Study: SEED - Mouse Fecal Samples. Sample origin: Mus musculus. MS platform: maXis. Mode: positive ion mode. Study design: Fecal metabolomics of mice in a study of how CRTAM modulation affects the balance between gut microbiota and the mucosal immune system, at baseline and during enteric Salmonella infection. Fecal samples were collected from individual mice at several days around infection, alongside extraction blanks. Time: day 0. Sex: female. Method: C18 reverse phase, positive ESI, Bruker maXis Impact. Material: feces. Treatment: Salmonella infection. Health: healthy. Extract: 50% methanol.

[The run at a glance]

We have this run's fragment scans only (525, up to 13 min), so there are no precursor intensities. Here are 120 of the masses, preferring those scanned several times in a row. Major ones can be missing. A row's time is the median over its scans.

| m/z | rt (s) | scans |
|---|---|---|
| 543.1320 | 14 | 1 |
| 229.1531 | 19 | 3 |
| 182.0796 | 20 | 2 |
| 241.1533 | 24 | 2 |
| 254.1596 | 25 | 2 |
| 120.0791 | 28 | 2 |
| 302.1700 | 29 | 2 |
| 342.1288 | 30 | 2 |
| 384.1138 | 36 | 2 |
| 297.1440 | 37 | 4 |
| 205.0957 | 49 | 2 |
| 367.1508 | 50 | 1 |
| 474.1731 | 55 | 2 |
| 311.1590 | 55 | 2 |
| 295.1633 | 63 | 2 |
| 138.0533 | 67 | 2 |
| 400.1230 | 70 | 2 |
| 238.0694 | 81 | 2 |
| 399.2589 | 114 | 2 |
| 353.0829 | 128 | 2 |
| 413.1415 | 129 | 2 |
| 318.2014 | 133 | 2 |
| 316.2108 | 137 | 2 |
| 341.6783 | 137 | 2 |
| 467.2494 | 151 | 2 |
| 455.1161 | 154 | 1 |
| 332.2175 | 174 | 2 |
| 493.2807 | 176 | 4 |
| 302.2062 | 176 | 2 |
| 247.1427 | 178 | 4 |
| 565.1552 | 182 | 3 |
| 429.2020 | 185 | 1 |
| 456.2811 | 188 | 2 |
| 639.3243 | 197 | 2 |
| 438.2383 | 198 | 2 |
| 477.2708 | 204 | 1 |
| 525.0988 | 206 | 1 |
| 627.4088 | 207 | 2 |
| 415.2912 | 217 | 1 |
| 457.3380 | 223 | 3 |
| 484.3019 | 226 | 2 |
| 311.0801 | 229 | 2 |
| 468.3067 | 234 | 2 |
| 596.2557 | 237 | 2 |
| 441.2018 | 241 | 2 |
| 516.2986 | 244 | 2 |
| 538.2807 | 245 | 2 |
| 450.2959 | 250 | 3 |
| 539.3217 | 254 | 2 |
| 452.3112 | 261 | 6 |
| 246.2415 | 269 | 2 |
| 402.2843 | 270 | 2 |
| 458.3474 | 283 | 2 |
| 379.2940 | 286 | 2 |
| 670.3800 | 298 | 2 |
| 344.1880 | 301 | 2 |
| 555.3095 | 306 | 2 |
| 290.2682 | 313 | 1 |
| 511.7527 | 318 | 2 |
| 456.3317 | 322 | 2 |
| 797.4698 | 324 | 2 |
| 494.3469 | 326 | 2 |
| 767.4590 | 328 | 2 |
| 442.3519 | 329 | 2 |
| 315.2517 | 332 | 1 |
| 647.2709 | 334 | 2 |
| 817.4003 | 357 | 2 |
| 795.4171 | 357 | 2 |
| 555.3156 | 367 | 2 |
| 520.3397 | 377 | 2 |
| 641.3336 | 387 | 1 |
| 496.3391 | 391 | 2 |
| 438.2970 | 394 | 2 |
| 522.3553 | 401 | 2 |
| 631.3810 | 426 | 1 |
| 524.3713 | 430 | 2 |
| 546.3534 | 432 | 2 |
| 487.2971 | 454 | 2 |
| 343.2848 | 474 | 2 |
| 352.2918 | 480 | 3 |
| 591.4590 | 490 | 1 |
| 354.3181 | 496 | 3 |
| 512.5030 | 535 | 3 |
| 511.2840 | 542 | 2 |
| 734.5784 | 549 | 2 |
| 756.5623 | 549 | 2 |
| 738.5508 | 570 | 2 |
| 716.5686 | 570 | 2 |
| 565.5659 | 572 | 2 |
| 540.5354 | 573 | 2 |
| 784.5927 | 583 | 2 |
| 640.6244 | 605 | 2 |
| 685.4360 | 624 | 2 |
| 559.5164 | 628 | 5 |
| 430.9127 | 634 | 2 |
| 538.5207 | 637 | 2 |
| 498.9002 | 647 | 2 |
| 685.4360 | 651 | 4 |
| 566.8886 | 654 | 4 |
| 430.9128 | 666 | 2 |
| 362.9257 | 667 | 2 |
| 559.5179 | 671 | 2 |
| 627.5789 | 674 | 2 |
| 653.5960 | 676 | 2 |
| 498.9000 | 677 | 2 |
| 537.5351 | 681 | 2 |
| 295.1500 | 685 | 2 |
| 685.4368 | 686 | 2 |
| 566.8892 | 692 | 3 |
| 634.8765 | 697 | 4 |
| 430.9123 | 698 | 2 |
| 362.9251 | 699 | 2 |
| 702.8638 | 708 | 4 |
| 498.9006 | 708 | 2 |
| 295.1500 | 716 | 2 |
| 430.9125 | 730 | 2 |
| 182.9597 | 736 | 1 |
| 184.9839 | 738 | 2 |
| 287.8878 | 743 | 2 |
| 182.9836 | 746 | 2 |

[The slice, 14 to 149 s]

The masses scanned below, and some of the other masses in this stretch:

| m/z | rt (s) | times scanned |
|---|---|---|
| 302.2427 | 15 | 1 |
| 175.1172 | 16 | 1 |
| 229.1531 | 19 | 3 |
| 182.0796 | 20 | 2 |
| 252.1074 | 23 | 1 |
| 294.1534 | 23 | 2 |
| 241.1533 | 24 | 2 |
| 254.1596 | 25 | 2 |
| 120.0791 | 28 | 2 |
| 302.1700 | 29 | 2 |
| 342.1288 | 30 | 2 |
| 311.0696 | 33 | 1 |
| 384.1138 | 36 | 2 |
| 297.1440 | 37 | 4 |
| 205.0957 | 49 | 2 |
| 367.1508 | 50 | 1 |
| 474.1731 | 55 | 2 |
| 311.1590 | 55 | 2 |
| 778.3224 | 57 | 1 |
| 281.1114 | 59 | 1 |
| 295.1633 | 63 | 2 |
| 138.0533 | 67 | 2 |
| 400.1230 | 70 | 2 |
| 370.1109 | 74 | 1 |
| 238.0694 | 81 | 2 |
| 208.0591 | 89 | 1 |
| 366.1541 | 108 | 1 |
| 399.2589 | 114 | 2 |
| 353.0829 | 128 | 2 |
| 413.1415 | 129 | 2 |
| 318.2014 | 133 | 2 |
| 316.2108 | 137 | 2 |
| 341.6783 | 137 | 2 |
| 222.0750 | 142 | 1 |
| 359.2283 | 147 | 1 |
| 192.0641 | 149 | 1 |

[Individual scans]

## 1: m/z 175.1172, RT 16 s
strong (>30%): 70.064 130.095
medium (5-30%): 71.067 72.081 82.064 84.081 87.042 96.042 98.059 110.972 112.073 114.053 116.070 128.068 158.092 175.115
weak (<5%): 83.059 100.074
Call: Ion C6H15N4O2+; neutral C6H14N4O2, RDBE 2; structure open.
Fragment ions:
- 70.064: C4H8N+
- 72.081: C4H10N+
- 82.064: C5H8N+
- 83.059: C4H7N2+
- 84.081: C5H10N+
- 96.042: C5H6NO+
- 98.059: C5H8NO+
- 100.074: C5H10NO+
- 114.053: C5H8NO2+
- 116.070: C5H10NO2+
- 130.095: C5H12N3O+

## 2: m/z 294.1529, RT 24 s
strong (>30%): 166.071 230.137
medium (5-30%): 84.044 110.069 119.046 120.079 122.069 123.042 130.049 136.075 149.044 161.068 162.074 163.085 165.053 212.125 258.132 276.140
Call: Ion C12H24NO7+, likely [M+H]+ of C12H23NO7; structure open. A better scan would help confirm this.
Fragment ions:
- 84.044: C4H6NO+
- 120.079: C8H10N+
- 123.042: C7H7O2+
- 130.049: C5H8NO3+
- 136.075: C8H10NO+
- 149.044: C5H9O5+
- 162.074: C6H12NO4+
- 165.053: C9H9O3+
- 166.071: C5H12NO5+
- 212.125: C11H18NO3+
- 230.137: C11H20NO4+
- 258.132: C12H20NO5+
- 276.140: C12H22NO6+

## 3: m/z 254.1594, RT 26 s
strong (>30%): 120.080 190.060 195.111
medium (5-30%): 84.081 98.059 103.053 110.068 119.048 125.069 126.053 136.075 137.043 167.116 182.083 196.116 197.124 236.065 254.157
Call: Tentatively Verpacamide A, NC(N)=NCCCC1NC(=O)C2CCCN2C1=O or a related isomer (C11H19N5O2, [M+H]+). Likely class: Carboxylic acids and derivatives.
Fragment ions:
- 84.081: C5H10N+
- 98.059: C5H8NO+
- 103.053: C8H7+
- 119.048: C8H7O+
- 120.080: C8H10N+
- 125.069: C6H9N2O+
- 126.053: C6H8NO2+
- 136.075: C8H10NO+
- 137.043: C5H5N4O+
- 167.116: C9H15N2O+
- 195.111: C10H15N2O2+
- 254.157: C11H20N5O2+ (precursor)

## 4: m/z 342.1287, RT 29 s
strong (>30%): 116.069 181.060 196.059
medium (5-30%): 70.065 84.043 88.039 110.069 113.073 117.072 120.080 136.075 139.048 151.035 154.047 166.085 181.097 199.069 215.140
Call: Ion C14H20N3O7+, likely [M+H]+ of C14H19N3O7; structure open.
Fragment ions:
- 70.065: C4H8N+
- 84.043: C4H6NO+
- 88.039: C3H6NO2+
- 110.069: C5H8N3+
- 116.069: C5H10NO2+
- 120.080: C8H10N+
- 136.075: C8H10NO+
- 139.048: C6H7N2O2+
- 154.047: C7H8NO3+
- 166.085: C9H12NO2+
- 181.060: C8H9N2O3+
- 181.097: C9H13N2O2+
- 196.059: C9H10NO4+
- 199.069: C8H11N2O4+
Candidates, with the chance of each:
- O=C(O)CC(NC(=O)C1CCC(=O)N1)C(=O)N1CCCC1C(=O)O as [M+H]+ (in silico): 0.15
- Glu-Asp-Pro, NC(CCC(=O)O)C(=O)NC(CC(=O)O)C(=O)N1CCCC1C(=O)O as [M+H-H2O]+: 0.05
- something else: 0.80

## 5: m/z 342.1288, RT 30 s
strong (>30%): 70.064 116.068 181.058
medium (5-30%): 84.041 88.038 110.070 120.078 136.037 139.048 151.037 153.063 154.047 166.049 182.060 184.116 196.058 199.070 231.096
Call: Ion C14H20N3O7+, likely [M+H]+ of C14H19N3O7; structure open.
Fragment ions:
- 70.064: C4H8N+
- 88.038: C3H6NO2+
- 110.070: C5H8N3+
- 116.068: C5H10NO2+
- 136.037: C7H6NO2+
- 139.048: C6H7N2O2+
- 151.037: C8H7O3+
- 153.063: C7H9N2O2+
- 154.047: C7H8NO3+
- 166.049: C8H8NO3+
- 181.058: C8H9N2O3+
- 196.058: C9H10NO4+
- 199.070: C8H11N2O4+
- 231.096: C9H15N2O5+
Candidates, with the chance of each:
- O=C(O)CC(NC(=O)C1CCC(=O)N1)C(=O)N1CCCC1C(=O)O as [M+H]+ (in silico): 0.15
- Glu-Asp-Pro, NC(CCC(=O)O)C(=O)NC(CC(=O)O)C(=O)N1CCCC1C(=O)O as [M+H-H2O]+: 0.05
- something else: 0.80

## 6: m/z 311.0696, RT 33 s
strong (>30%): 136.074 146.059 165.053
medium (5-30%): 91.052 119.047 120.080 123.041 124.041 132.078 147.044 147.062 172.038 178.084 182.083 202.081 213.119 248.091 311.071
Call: Fragments with one fitting formula: 120.080 C8H10N+.

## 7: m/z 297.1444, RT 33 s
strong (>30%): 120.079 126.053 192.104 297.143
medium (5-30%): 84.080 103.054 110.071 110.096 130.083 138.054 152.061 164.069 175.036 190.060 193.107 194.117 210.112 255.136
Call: Ion C14H21N2O5+, likely [M+H]+ of C14H20N2O5; structure open. Likely class: Carboxylic acids and derivatives. A better scan would help confirm this.
Fragment ions:
- 84.080: C5H10N+
- 103.054: C8H7+
- 110.096: C7H12N+
- 120.079: C8H10N+
- 126.053: C6H8NO2+
- 138.054: C7H8NO2+
- 164.069: C9H10NO2+
- 194.117: C11H16NO2+
- 210.112: C11H16NO3+
- 297.143: C14H21N2O5+ (precursor)
Candidates for C14H20N2O5 [M+H]+, with the chance of each:
- CC(=O)NC(CCCCn1cc(O)c(=O)cc1C)C(=O)O (in silico): 0.05
- CC(=O)NC(CCCCn1ccc(=O)c(O)c1C)C(=O)O (in silico): 0.04
- CC(=O)NC(CCCCNCC(=O)c1ccco1)C(=O)O (in silico): 0.03
- something else: 0.88

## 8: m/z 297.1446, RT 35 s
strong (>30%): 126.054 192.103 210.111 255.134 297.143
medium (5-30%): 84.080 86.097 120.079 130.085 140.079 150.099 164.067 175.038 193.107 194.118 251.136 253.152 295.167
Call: Ion C14H21N2O5+, likely [M+H]+ of C14H20N2O5; structure open. Likely class: Carboxylic acids and derivatives.
Fragment ions:
- 84.080: C5H10N+
- 86.097: C5H12N+
- 120.079: C8H10N+
- 126.054: C6H8NO2+
- 130.085: C6H12NO2+
- 210.111: C11H16NO3+
- 251.136: C13H19N2O3+
- 253.152: C13H21N2O3+
- 297.143: C14H21N2O5+ (precursor)
Candidates for C14H20N2O5 [M+H]+, with the chance of each:
- CC(=O)NC(CCCCn1cc(O)c(=O)cc1C)C(=O)O (in silico): 0.13
- CC(=O)NC(CCCCn1ccc(=O)c(O)c1C)C(=O)O (in silico): 0.04
- CC(=O)NC(CCCCn1c(C)cc(O)cc1=O)C(=O)O (in silico): 0.03
- something else: 0.80

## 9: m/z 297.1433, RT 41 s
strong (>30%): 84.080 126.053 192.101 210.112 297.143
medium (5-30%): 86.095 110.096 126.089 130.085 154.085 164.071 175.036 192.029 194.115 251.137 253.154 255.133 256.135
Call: Ion C14H21N2O5+, likely [M+H]+ of C14H20N2O5; structure open. Likely class: Carboxylic acids and derivatives.
Fragment ions:
- 84.080: C5H10N+
- 86.095: C5H12N+
- 110.096: C7H12N+
- 126.053: C6H8NO2+
- 126.089: C7H12NO+
- 130.085: C6H12NO2+
- 154.085: C8H12NO2+
- 164.071: C9H10NO2+
- 192.101: C11H14NO2+
- 194.115: C11H16NO2+
- 210.112: C11H16NO3+
- 251.137: C13H19N2O3+
- 253.154: C13H21N2O3+
- 255.133: C12H19N2O4+
- 297.143: C14H21N2O5+ (precursor)
Candidates for C14H20N2O5 [M+H]+, with the chance of each:
- CC(=O)NC(CCCCn1cc(O)c(=O)cc1C)C(=O)O (in silico): 0.09
- CC(=O)NC(CCCCn1ccc(=O)c(O)c1C)C(=O)O (in silico): 0.05
- something else: 0.86

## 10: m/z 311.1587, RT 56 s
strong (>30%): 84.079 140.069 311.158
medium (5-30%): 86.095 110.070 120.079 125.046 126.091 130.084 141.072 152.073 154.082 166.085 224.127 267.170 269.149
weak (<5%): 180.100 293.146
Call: Ion C15H23N2O5+, likely [M+H]+ of C15H22N2O5; structure open. Likely class: Carboxylic acids and derivatives.
Fragment ions:
- 84.079: C5H10N+
- 86.095: C5H12N+
- 120.079: C8H10N+
- 126.091: C7H12NO+
- 130.084: C6H12NO2+
- 140.069: C7H10NO2+
- 166.085: C9H12NO2+
- 180.100: C10H14NO2+
- 224.127: C12H18NO3+
- 267.170: C14H23N2O3+
- 269.149: C13H21N2O4+
- 293.146: C15H21N2O4+
- 311.158: C15H23N2O5+ (precursor)
Candidates for C15H22N2O5 [M+H]+, with the chance of each:
- COc1cn(CCCCC(NC(C)=O)C(=O)O)c(C)cc1=O (in silico): 0.07
- CCc1c(O)c(=O)ccn1CCCCC(NC(C)=O)C(=O)O (in silico): 0.03
- something else: 0.90

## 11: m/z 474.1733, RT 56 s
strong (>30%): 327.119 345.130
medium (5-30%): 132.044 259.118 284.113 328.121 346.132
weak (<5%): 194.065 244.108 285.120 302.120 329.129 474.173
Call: Likely Folinic acid, Nc1nc(=O)c2c([nH]1)NCC(CNc1ccc(C(=O)NC(CCC(=O)O)C(=O)O)cc1)N2C=O (C20H23N7O7, [M+H]+). Likely class: Carboxylic acids and derivatives.
Fragment ions:
- 132.044: C8H6NO+
- 329.129: C14H21N2O7+
- 474.173: C20H24N7O7+ (precursor)
Candidates for C20H23N7O7 [M+H]+, with the chance of each:
- Folinic acid, Nc1nc(=O)c2c([nH]1)NCC(CNc1ccc(C(=O)NC(CCC(=O)O)C(=O)O)cc1)N2C=O: 0.74
- CN1C(=O)c2nc(N)nc(=O)n2CC1CNc1ccc(C(=O)NC(CCC(=O)O)C(=O)O)cc1: 0.05
- 10-Formyltetrahydrofolate, Nc1nc2c(c(=O)[nH]1)NC(CN(C=O)c1ccc(C(=O)NC(CCC(=O)O)C(=O)O)cc1)CN2: 0.03
- something else: 0.18

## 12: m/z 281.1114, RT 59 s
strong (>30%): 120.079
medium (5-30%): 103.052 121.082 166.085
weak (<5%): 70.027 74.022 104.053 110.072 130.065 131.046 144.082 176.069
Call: [M+H]+ of C13H16N2O5; best candidate, uncertain: beta-aspartyl-phenylalanine, NC(CC(=O)NC(Cc1ccccc1)C(=O)O)C(=O)O.
Fragment ions:
- 70.027: C3H4NO+
- 74.022: C2H4NO2+
- 103.052: C8H7+
- 120.079: C8H10N+
- 166.085: C9H12NO2+
Candidates for C13H16N2O5 [M+H]+, with the chance of each:
- beta-aspartyl-phenylalanine, NC(CC(=O)NC(Cc1ccccc1)C(=O)O)C(=O)O: 0.54
- Asp-Phe, NC(CC(=O)O)C(=O)NC(Cc1ccccc1)C(=O)O: 0.06
- something else: 0.40

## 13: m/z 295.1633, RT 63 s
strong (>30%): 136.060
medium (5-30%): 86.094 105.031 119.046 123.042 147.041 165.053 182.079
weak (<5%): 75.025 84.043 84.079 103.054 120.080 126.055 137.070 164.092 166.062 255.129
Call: Tentatively H-Leu-Tyr-OH, CC(C)CC(N)C(=O)NC(Cc1ccc(O)cc1)C(=O)O or a related isomer (C15H22N2O4, [M+H]+). A better scan would help confirm this.
Fragment ions:
- 84.043: C4H6NO+
- 84.079: C5H10N+
- 86.094: C5H12N+
- 105.031: C7H5O+
- 123.042: C7H7O2+
- 126.055: C6H8NO2+
- 136.060: C4H10NO4+
- 147.041: C9H7O2+
- 165.053: C9H9O3+
- 182.079: C9H12NO3+
Candidates for C15H22N2O4 [M+H]+, with the chance of each:
- H-Leu-Tyr-OH, CC(C)CC(N)C(=O)NC(Cc1ccc(O)cc1)C(=O)O: 0.36
- Ile-Tyr, CCC(C)C(N)C(=O)NC(Cc1ccc(O)cc1)C(=O)O: 0.06
- something else: 0.58

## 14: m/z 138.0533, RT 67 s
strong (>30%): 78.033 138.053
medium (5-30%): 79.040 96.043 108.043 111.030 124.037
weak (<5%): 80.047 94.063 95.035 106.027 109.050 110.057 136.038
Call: [M+H]+, C7H7NO2, COC(=O)c1cccnc1, Methyl nicotinate [level 2] A positional isomer or stereoisomer could give the same spectrum. Belongs to Organoheterocyclic compounds > Pyridines and derivatives.
Fragment ions:
- 78.033: C5H4N+ (piece *c1cccnc1)
- 80.047: C5H6N+ (piece *c1cccnc1)
- 94.063: C6H8N+
- 106.027: C6H4NO+
- 108.043: C6H6NO+
- 124.037: C6H6NO2+
- 138.053: C7H8NO2+ (precursor)

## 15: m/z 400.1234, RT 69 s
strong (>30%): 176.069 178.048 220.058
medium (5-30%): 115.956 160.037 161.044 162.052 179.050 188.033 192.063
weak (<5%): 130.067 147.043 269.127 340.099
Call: Tentative composition C17H22NO10+.
Fragment ions:
- 160.037: C9H6NO2+
- 161.044: C6H9O5+
- 176.069: C10H10NO2+
- 178.048: C9H8NO3+
- 188.033: C10H6NO3+
- 192.063: C10H10NO3+
- 220.058: C11H10NO4+

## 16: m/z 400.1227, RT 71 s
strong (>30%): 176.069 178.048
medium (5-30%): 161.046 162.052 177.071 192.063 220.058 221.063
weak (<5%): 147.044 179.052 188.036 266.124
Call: Tentative composition C17H22NO10+.
Fragment ions:
- 176.069: C10H10NO2+
- 178.048: C9H8NO3+
- 192.063: C10H10NO3+
- 220.058: C11H10NO4+

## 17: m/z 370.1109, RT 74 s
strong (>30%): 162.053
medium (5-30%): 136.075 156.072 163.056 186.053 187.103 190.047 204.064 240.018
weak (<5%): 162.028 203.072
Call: Tentative composition C16H20NO9+.
Fragment ions:
- 136.075: C8H10NO+
- 162.053: C9H8NO2+
- 186.053: C11H8NO2+
- 190.047: C10H8NO3+
- 204.064: C11H10NO3+

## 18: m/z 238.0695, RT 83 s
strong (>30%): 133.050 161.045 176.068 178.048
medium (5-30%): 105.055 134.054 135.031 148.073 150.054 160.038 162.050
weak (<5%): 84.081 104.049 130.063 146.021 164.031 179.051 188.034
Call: Ion C11H12NO5+, likely [M+H]+ of C11H11NO5; structure open.
Fragment ions:
- 130.063: C9H8N+
- 148.073: C9H10NO+
- 150.054: C8H8NO2+
- 160.038: C9H6NO2+
- 164.031: C8H6NO3+
- 176.068: C10H10NO2+
- 178.048: C9H8NO3+

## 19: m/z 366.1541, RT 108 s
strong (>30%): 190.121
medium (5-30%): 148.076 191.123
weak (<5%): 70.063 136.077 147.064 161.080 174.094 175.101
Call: Ion C18H24NO7+, likely [M+H]+ of C18H23NO7; structure open.
Fragment ions:
- 190.121: C12H16NO+

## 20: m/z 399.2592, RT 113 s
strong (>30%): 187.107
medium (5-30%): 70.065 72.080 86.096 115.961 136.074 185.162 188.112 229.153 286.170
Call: Ion C19H35N4O5+, likely [M+H]+ of C19H34N4O5; structure open. Likely class: Polypeptides.
Fragment ions:
- 70.065: C4H8N+
- 72.080: C4H10N+
- 86.096: C5H12N+
- 136.074: C8H10NO+
- 185.162: C10H21N2O+
- 187.107: C8H15N2O3+
- 229.153: C11H21N2O3+
Candidates for C19H34N4O5 [M+H]+, with the chance of each:
- CC(C)CC(N)C(=O)NC(C(=O)N1CCCC1C(=O)NC(C)C(=O)O)C(C)C (in silico): 0.06
- CCC(C)C(N)C(=O)NC(C(=O)N1CCCC1C(=O)NC(C)C(=O)O)C(C)C (in silico): 0.04
- CCC(C)C(NC(=O)C(N)C(C)C)C(=O)N1CCCC1C(=O)NC(C)C(=O)O (in silico): 0.04
- something else: 0.86

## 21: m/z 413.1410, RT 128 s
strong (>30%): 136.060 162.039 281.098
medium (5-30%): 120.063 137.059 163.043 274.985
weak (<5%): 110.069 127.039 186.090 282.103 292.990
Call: C15H20N6O8, [M+H]+: N6-Threonylcarbamoyladenosine or an isomer (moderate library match). CC(O)C(NC(=O)Nc1ncnc2c1ncn2C1OC(CO)C(O)C1O)C(=O)O. (Nucleosides, nucleotides, and analogues > Purine nucleosides).
Fragment ions:
- 120.063: C4H10NO3+
- 137.059: C8H9O2+

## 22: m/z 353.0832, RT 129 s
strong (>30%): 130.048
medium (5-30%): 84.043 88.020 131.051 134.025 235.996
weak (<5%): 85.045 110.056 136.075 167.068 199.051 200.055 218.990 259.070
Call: Tentative composition C12H21N2O6S2+. Likely class: Carboxylic acids and derivatives.
Fragment ions:
- 84.043: C4H6NO+
- 88.020: C3H6NS+
- 130.048: C5H8NO3+
- 134.025: C4H8NO2S+
- 136.075: C8H10NO+
Candidates for C12H20N2O6S2 [M+H]+, with the chance of each:
- CSCSCC(NC(=O)CCC(NC(C)=O)C(=O)O)C(=O)O (in silico): 0.10
- something else: 0.90

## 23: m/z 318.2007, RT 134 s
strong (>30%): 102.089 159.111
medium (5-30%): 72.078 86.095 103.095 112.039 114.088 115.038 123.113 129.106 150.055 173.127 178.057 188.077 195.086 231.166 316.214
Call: Ion C14H28N3O5+, likely [M+H]+ of C14H27N3O5; structure open. Likely class: Carboxylic acids and derivatives.
Fragment ions:
- 86.095: C5H12N+
- 102.089: C5H12NO+
- 112.039: C5H6NO2+
- 115.038: C5H7O3+
- 159.111: C7H15N2O2+
- 173.127: C8H17N2O2+
Candidates for C14H27N3O5 [M+H]+, with the chance of each:
- Ser-Val-Leu, CC(C)CC(NC(=O)C(NC(=O)C(N)CO)C(C)C)C(=O)O: 0.13
- Ser-Val-Ile, CCC(C)C(NC(=O)C(NC(=O)C(N)CO)C(C)C)C(=O)O: 0.07
- something else: 0.80

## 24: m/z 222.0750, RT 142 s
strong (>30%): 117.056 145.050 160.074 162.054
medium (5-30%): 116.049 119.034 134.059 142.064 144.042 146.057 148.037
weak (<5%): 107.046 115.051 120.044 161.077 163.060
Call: Ion C11H12NO4+, likely [M+H]+ of C11H11NO4; structure open.
Fragment ions:
- 116.049: C8H6N+
- 119.034: C4H7O4+
- 120.044: C7H6NO+
- 134.059: C8H8NO+
- 142.064: C10H8N+
- 144.042: C9H6NO+
- 146.057: C9H8NO+
- 148.037: C8H6NO2+
- 160.074: C10H10NO+
- 162.054: C9H8NO2+

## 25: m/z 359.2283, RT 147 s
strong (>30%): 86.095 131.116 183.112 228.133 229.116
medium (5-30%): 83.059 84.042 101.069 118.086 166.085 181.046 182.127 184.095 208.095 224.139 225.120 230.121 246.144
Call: Ion C16H31N4O5+, likely [M+H]+ of C16H30N4O5; structure open. Likely class: Carboxylic acids and derivatives.
Fragment ions:
- 83.059: C4H7N2+
- 86.095: C5H12N+
- 101.069: C4H9N2O+
- 118.086: C5H12NO2+
- 131.116: C6H15N2O+
- 166.085: C9H12NO2+
- 182.127: C9H16N3O+
- 183.112: C9H15N2O2+
- 184.095: C9H14NO3+
- 225.120: C11H17N2O3+
- 228.133: C10H18N3O3+
- 229.116: C10H17N2O4+
- 246.144: C10H20N3O4+
Candidates for C16H30N4O5 [M+H]+, with the chance of each:
- Ile-Gln-Val, CCC(C)C(N)C(=O)NC(CCC(N)=O)C(=O)NC(C(=O)O)C(C)C: 0.19
- Leu-Gln-Val, CC(C)CC(N)C(=O)NC(CCC(N)=O)C(=O)NC(C(=O)O)C(C)C: 0.09
- something else: 0.72

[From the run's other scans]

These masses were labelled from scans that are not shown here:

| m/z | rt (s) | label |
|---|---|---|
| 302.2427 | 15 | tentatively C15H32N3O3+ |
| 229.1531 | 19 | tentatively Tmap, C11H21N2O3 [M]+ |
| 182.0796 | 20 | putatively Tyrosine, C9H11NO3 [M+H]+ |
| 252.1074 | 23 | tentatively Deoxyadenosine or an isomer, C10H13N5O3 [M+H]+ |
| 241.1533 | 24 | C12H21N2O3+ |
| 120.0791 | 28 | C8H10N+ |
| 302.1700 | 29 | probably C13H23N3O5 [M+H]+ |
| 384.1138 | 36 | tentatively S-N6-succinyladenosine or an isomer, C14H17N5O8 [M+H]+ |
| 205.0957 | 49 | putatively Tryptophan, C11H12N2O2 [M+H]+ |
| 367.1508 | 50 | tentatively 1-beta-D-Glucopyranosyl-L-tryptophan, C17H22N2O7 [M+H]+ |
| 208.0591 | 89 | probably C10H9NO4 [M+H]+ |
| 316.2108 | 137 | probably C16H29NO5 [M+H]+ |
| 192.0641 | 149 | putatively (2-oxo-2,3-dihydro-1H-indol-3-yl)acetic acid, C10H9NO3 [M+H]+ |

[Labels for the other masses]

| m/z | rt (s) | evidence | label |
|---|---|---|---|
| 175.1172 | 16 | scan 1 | C6H15N4O2+ |
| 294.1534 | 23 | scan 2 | probably C12H23NO7 [M+H]+ |
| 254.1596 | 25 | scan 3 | tentatively Verpacamide A or an isomer, C11H19N5O2 [M+H]+ |
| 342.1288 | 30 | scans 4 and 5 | probably C14H19N3O7 [M+H]+ |
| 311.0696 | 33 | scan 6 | no label |
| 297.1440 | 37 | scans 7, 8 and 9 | probably C14H20N2O5 [M+H]+ |
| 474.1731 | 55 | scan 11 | likely Folinic acid, C20H23N7O7 [M+H]+ |
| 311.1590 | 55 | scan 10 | probably C15H22N2O5 [M+H]+ |
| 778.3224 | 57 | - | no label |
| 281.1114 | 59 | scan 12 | tentatively beta-aspartyl-phenylalanine, C13H16N2O5 [M+H]+ |
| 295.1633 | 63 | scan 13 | tentatively H-Leu-Tyr-OH or an isomer, C15H22N2O4 [M+H]+ |
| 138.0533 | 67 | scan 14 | putatively Methyl nicotinate, C7H7NO2 [M+H]+ |
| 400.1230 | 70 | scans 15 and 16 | tentatively C17H22NO10+ |
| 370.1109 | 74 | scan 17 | tentatively C16H20NO9+ |
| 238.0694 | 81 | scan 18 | probably C11H11NO5 [M+H]+ |
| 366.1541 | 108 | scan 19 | probably C18H23NO7 [M+H]+ |
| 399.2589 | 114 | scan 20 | probably C19H34N4O5 [M+H]+ |
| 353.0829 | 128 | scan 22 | tentatively C12H21N2O6S2+ |
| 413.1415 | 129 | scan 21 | tentatively N6-Threonylcarbamoyladenosine or an isomer, C15H20N6O8 [M+H]+ |
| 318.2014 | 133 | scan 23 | probably C14H27N3O5 [M+H]+ |
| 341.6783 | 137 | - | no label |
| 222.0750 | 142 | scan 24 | probably C11H11NO4 [M+H]+ |
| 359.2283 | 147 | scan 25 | probably C16H30N4O5 [M+H]+ |